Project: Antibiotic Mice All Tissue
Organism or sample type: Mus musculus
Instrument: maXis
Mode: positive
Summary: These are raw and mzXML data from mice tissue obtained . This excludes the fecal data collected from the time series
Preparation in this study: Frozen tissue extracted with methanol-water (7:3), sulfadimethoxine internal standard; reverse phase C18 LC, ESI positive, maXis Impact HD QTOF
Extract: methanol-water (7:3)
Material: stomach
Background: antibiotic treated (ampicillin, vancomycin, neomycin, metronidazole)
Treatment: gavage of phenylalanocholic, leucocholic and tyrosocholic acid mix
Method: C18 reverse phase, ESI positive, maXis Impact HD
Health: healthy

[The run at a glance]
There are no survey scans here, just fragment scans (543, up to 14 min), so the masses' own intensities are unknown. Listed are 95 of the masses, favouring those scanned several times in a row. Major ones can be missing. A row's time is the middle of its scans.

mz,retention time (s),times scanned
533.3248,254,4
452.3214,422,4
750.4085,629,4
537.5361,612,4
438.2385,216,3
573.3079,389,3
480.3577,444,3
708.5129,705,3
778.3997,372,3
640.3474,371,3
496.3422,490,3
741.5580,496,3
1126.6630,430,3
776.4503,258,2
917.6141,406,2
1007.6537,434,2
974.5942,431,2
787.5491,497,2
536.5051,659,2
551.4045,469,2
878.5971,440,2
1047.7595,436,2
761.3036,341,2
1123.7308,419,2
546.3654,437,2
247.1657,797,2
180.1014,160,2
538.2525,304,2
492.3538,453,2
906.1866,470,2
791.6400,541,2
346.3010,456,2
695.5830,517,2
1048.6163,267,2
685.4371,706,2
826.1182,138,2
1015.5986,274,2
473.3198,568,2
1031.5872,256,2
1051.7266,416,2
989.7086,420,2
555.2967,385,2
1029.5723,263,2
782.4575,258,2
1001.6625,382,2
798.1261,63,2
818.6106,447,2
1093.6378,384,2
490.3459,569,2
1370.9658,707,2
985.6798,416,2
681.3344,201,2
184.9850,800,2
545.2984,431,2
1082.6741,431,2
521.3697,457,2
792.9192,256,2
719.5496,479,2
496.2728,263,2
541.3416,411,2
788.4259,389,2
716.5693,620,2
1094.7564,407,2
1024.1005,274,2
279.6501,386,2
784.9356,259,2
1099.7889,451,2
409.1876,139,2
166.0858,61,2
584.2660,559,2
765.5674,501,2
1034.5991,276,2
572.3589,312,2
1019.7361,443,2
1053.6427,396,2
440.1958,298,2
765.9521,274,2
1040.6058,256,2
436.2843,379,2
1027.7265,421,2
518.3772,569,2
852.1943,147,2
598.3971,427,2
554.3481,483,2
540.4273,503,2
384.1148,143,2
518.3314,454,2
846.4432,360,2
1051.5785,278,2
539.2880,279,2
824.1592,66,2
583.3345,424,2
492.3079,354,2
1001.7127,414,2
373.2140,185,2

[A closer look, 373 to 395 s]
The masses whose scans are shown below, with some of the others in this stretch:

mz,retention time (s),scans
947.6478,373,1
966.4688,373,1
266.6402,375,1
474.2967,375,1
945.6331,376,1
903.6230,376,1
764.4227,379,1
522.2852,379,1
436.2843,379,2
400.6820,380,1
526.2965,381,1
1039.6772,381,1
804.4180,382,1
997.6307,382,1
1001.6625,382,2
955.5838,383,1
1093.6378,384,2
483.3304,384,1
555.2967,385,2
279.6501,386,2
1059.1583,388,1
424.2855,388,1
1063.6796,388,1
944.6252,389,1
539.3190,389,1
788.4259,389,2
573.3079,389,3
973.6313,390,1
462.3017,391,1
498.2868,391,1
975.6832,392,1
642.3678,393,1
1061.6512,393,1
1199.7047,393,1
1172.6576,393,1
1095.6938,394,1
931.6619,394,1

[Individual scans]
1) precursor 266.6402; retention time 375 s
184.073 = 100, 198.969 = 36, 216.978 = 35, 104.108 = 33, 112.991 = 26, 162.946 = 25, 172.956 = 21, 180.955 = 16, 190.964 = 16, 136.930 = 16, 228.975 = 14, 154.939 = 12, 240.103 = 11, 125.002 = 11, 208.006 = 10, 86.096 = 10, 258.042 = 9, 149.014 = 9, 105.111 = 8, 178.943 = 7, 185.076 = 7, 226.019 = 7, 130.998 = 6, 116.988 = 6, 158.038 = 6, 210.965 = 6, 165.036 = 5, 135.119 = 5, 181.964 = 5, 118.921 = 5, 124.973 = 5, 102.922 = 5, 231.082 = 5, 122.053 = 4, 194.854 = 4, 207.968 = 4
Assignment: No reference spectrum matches. No confident formula.

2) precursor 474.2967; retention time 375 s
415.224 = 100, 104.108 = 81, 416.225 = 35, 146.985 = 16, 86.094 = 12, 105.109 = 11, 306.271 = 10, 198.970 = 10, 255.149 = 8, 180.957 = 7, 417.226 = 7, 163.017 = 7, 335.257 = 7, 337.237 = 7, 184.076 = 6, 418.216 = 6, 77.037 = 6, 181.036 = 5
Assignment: The ion is C22H46NNaO6P+. (p = 0.97). Likely class: Glycerophospholipids. A better scan would help confirm this.
Fragment ions:
  104.108: C5H14NO+
  146.985: C4H4O4P+
  415.224: C19H37NaO6P+ loss of C3H9N

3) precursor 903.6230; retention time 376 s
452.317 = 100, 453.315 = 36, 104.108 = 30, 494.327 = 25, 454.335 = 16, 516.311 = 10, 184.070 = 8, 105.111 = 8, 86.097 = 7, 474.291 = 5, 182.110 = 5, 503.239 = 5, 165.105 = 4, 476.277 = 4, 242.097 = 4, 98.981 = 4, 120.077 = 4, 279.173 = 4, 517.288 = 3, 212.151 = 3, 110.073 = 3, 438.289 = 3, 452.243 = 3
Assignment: Possibly a dimer of the ion at 452.317. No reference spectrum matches. No confident formula. By mass alone: 104.108 C5H14NO+, 86.097 C5H12N+.

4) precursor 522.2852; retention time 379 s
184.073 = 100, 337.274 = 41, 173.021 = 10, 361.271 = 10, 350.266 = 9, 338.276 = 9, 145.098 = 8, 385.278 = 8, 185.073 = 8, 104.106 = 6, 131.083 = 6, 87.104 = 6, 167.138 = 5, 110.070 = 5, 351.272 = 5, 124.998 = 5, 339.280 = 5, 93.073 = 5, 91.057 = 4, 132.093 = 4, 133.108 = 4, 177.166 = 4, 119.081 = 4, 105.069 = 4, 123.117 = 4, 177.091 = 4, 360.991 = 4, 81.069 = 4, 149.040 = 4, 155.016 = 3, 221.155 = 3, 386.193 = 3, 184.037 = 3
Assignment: Tentatively the lipid LPS 18:2 (C24H44NO9P, [M+H]+). (p = 0.64).
Fragment ions:
  104.106: C5H14NO+
  105.069: C8H9+
  123.117: C9H15+
  124.998: C2H6O4P+
  177.091: C11H13O2+
  177.166: C13H21+
  184.073: C5H15NO4P+
  337.274: C21H37O3+
  351.272: C18H39O6+
  361.271: C23H37O3+

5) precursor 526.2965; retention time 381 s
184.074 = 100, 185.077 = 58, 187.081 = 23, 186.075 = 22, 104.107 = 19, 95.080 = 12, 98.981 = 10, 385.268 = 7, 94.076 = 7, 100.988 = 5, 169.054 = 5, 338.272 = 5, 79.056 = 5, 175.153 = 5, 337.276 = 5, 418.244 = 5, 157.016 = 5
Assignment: Tentatively the lipid LPE 22:6 (C27H44NO7P, [M+H]+). A better scan would help confirm this. (p = 0.69).
Fragment ions:
  100.988: C3HO4+
  104.107: C5H14NO+
  186.075: C8H12NO4+

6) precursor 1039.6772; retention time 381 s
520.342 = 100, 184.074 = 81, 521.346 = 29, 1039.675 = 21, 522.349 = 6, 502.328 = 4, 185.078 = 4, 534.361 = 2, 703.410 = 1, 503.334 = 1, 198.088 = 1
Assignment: Best ion formula, uncertain: C52H101N2O14P2+. Some main peaks are unassigned, so the spectrum may be mixed.

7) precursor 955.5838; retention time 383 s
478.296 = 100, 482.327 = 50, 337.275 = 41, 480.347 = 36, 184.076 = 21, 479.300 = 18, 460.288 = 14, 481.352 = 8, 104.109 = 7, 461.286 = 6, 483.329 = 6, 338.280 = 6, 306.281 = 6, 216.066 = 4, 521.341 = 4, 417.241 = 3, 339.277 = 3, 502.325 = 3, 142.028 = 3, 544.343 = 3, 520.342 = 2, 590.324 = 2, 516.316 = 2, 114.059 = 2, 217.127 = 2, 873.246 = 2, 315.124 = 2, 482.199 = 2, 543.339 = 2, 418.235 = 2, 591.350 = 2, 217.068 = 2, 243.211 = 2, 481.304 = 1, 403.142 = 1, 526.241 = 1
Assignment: Best ion formula, uncertain: C46H89N2O14P2+. (p = 0.77).
Fragment ions:
  104.109: C5H14NO+
  184.076: C12H10NO+
  216.066: C12H10NO3+
  306.281: C20H36NO+

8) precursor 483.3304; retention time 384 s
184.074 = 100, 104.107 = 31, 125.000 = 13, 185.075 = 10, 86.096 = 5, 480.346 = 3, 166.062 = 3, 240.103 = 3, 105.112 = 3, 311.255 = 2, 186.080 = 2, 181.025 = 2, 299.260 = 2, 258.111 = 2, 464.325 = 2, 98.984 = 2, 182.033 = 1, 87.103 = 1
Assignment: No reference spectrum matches. No confident formula. By mass alone: 104.107 C5H14NO+, 86.096 C5H12N+.

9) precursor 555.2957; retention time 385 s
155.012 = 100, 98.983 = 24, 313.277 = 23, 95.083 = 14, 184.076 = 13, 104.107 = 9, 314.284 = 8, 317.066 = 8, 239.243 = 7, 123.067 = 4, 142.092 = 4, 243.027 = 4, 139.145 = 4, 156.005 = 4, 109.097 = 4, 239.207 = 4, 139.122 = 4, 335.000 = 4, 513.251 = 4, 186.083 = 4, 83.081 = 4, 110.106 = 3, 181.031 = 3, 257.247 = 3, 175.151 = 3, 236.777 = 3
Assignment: Tentatively the lipid LPI 16:0 (C25H49O12P, [M+H-H2O]+). (p = 0.69).
Fragment ions:
  98.983: H4O4P+
  313.277: C19H37O3+
  317.066: C9H18O10P+

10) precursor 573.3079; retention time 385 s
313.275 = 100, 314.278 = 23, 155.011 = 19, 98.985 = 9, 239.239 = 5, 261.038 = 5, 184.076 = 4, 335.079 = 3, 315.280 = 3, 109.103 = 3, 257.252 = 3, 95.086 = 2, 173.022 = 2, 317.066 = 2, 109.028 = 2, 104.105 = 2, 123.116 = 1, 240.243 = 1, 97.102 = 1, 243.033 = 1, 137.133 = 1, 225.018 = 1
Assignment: Appears at about the same time as scan 9, and the two masses fit one molecule, C25H49O12P, as [M+H-H2O]+ there and [M+H]+ here. Probably LPI 16:0, C25H49O12P, as [M+H]+. (p = 0.89).
Fragment ions:
  98.985: H4O4P+
  239.239: C16H31O+
  313.275: C19H37O3+

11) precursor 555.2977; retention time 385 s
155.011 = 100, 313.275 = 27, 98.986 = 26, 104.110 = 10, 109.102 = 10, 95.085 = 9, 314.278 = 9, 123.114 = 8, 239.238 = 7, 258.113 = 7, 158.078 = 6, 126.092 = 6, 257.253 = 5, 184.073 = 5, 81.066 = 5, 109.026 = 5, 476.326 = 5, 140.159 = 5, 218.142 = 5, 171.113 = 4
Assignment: Appears at about the same time as scan 10, and together they fit one molecule, C25H49O12P, as [M+H]+ there and [M+H-H2O]+ here. Tentatively the lipid LPI 16:0 (C25H49O12P, [M+H-H2O]+). A better scan would help confirm this. (p = 0.68).
Fragment ions:
  95.085: C7H11+
  109.102: C8H13+
  239.238: C16H31O+
  313.275: C19H37O3+

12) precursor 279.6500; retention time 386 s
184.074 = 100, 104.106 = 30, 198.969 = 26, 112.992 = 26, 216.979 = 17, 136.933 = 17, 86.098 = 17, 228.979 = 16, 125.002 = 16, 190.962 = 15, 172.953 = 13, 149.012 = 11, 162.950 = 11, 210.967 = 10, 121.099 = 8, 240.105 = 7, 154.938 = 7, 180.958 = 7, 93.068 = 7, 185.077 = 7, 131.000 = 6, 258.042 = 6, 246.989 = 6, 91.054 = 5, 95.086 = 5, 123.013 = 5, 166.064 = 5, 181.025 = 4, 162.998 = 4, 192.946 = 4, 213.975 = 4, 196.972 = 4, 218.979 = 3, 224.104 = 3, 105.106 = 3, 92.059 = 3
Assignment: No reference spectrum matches. No confident formula.

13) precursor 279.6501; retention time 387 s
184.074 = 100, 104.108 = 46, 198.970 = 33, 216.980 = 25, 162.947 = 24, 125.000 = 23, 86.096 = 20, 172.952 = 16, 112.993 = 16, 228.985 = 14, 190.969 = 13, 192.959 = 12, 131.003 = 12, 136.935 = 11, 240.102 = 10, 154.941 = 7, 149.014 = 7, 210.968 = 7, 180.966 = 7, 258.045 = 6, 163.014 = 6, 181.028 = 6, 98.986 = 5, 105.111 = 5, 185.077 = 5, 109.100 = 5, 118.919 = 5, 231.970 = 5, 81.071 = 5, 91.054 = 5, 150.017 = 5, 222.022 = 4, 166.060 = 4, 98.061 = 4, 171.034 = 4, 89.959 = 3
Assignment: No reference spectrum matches. No confident formula.

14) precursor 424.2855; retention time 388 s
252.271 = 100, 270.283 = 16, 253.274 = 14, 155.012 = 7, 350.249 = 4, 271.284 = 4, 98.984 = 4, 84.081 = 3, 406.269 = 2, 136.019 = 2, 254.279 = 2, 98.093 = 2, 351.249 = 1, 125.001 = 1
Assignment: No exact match. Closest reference: LPE O-16:1 ([M+H]+ 438.2979), shifted by -14.0157 (-CH2). Ion C20H43NO6P+, neutral C20H42NO6P. Most simply one CH2 fewer (demethylated form or lower homolog), position undetermined. The formula is firmer than the structure.
Fragment ions:
  84.081: C5H10N+
  98.984: H4O4P+
  252.271: C17H34N+
  406.269: C20H41NO5P+ loss of H2O

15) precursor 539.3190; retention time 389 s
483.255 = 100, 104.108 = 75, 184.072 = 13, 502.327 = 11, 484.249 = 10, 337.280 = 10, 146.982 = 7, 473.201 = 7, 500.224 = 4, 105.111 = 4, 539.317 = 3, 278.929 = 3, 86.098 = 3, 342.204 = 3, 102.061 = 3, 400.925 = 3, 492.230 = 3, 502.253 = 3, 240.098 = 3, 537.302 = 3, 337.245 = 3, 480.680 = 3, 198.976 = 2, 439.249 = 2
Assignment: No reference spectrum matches. No confident formula. Mass differences fit C4H8 to 483.255. By mass alone: 104.108 C5H14NO+.

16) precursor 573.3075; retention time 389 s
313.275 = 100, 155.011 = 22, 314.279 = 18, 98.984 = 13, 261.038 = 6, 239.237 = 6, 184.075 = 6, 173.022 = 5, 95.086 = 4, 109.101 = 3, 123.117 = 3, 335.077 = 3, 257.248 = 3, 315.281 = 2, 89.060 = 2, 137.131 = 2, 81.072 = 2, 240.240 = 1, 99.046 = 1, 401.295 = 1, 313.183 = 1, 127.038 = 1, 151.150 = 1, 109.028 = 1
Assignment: Elutes with scan 9, and together they fit one molecule, C25H49O12P, as [M+H-H2O]+ there and [M+H]+ here. Probably LPI 16:0, C25H49O12P, as [M+H]+. (p = 0.89).
Fragment ions:
  95.086: C7H11+
  98.984: H4O4P+
  239.237: C16H31O+
  313.275: C19H37O3+

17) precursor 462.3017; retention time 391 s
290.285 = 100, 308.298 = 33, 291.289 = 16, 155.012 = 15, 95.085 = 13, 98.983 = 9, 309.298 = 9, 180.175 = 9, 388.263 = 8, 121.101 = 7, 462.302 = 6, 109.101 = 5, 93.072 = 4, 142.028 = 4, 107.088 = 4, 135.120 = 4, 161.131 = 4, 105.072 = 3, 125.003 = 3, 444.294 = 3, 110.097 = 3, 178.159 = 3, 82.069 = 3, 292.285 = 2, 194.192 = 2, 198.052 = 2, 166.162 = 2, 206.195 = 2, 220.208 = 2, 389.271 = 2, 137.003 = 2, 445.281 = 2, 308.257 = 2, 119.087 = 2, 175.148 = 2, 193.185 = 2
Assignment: Probably LPE O-18:3, C23H44NO6P, as [M+H]+. (p = 0.86).
Fragment ions:
  93.072: C7H9+
  95.085: C7H11+
  98.983: H4O4P+
  109.101: C8H13+
  121.101: C9H13+
  180.175: C12H22N+
  290.285: C20H36N+
  308.298: C20H38NO+
  388.263: C20H39NO4P+ loss of C3H6O2
  462.302: precursor

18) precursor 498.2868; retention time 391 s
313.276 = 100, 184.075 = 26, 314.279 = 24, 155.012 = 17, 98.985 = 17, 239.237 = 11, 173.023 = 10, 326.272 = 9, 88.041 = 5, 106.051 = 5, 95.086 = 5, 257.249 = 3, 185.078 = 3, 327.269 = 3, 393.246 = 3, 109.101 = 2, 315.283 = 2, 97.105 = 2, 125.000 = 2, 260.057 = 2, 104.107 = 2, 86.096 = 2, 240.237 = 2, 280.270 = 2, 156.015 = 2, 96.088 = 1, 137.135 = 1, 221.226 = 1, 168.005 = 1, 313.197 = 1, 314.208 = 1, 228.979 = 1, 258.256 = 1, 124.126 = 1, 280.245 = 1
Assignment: Tentatively the lipid LPS 16:0 (C22H44NO9P, [M+H]+). (p = 0.68).
Fragment ions:
  88.041: C3H6NO2+
  95.086: C7H11+
  98.985: H4O4P+
  106.051: C3H8NO3+
  239.237: C16H31O+
  313.276: C19H37O3+

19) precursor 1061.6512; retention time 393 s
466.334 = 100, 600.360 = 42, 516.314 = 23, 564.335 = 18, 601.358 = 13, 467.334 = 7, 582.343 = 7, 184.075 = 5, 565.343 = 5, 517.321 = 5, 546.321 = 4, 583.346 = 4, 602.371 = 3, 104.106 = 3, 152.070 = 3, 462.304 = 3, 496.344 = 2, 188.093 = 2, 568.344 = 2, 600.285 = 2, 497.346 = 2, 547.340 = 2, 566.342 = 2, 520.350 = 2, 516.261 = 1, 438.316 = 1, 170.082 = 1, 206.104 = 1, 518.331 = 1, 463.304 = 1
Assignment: Best ion formula, uncertain: C52H100N2NaO14P2+. A better scan would help confirm this. (p = 0.72)

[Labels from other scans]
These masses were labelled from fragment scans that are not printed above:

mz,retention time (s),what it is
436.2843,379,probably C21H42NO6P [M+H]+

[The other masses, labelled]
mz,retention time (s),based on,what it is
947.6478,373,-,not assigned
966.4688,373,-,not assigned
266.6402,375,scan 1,not assigned
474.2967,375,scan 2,probably C22H46NNaO6P+
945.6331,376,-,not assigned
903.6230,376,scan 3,not assigned
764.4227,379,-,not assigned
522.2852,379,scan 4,"tentatively LPS 18:2, C24H44NO9P [M+H]+"
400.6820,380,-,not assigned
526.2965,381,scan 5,"tentatively LPE 22:6, C27H44NO7P [M+H]+"
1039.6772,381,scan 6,tentatively C52H101N2O14P2+ (the spectrum may be mixed)
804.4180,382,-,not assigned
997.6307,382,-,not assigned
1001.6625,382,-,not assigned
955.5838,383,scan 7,tentatively C46H89N2O14P2+
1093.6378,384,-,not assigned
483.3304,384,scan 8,not assigned
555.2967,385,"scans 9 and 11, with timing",probably [M+H-H2O]+ of the molecule that gives 573.3079 (likely LPI 16:0)
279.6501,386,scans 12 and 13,not assigned
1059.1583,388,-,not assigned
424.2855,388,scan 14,probably C20H42NO6P [M+H]+
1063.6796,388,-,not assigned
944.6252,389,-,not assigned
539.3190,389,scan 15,not assigned
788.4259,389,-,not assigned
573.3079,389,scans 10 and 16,"likely LPI 16:0, C25H49O12P [M+H]+"
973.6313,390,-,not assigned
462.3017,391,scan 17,"likely LPE O-18:3, C23H44NO6P [M+H]+"
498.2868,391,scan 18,"tentatively LPS 16:0, C22H44NO9P [M+H]+"
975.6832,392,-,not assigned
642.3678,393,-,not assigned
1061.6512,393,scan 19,tentatively C52H100N2NaO14P2+
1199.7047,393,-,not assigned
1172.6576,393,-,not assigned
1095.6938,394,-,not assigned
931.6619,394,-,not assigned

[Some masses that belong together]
- At 389 s, 2 masses probably come from one molecule, likely LPI 16:0 (C25H49O12P): 573.3079 [M+H]+ and 555.2967 [M+H-H2O]+.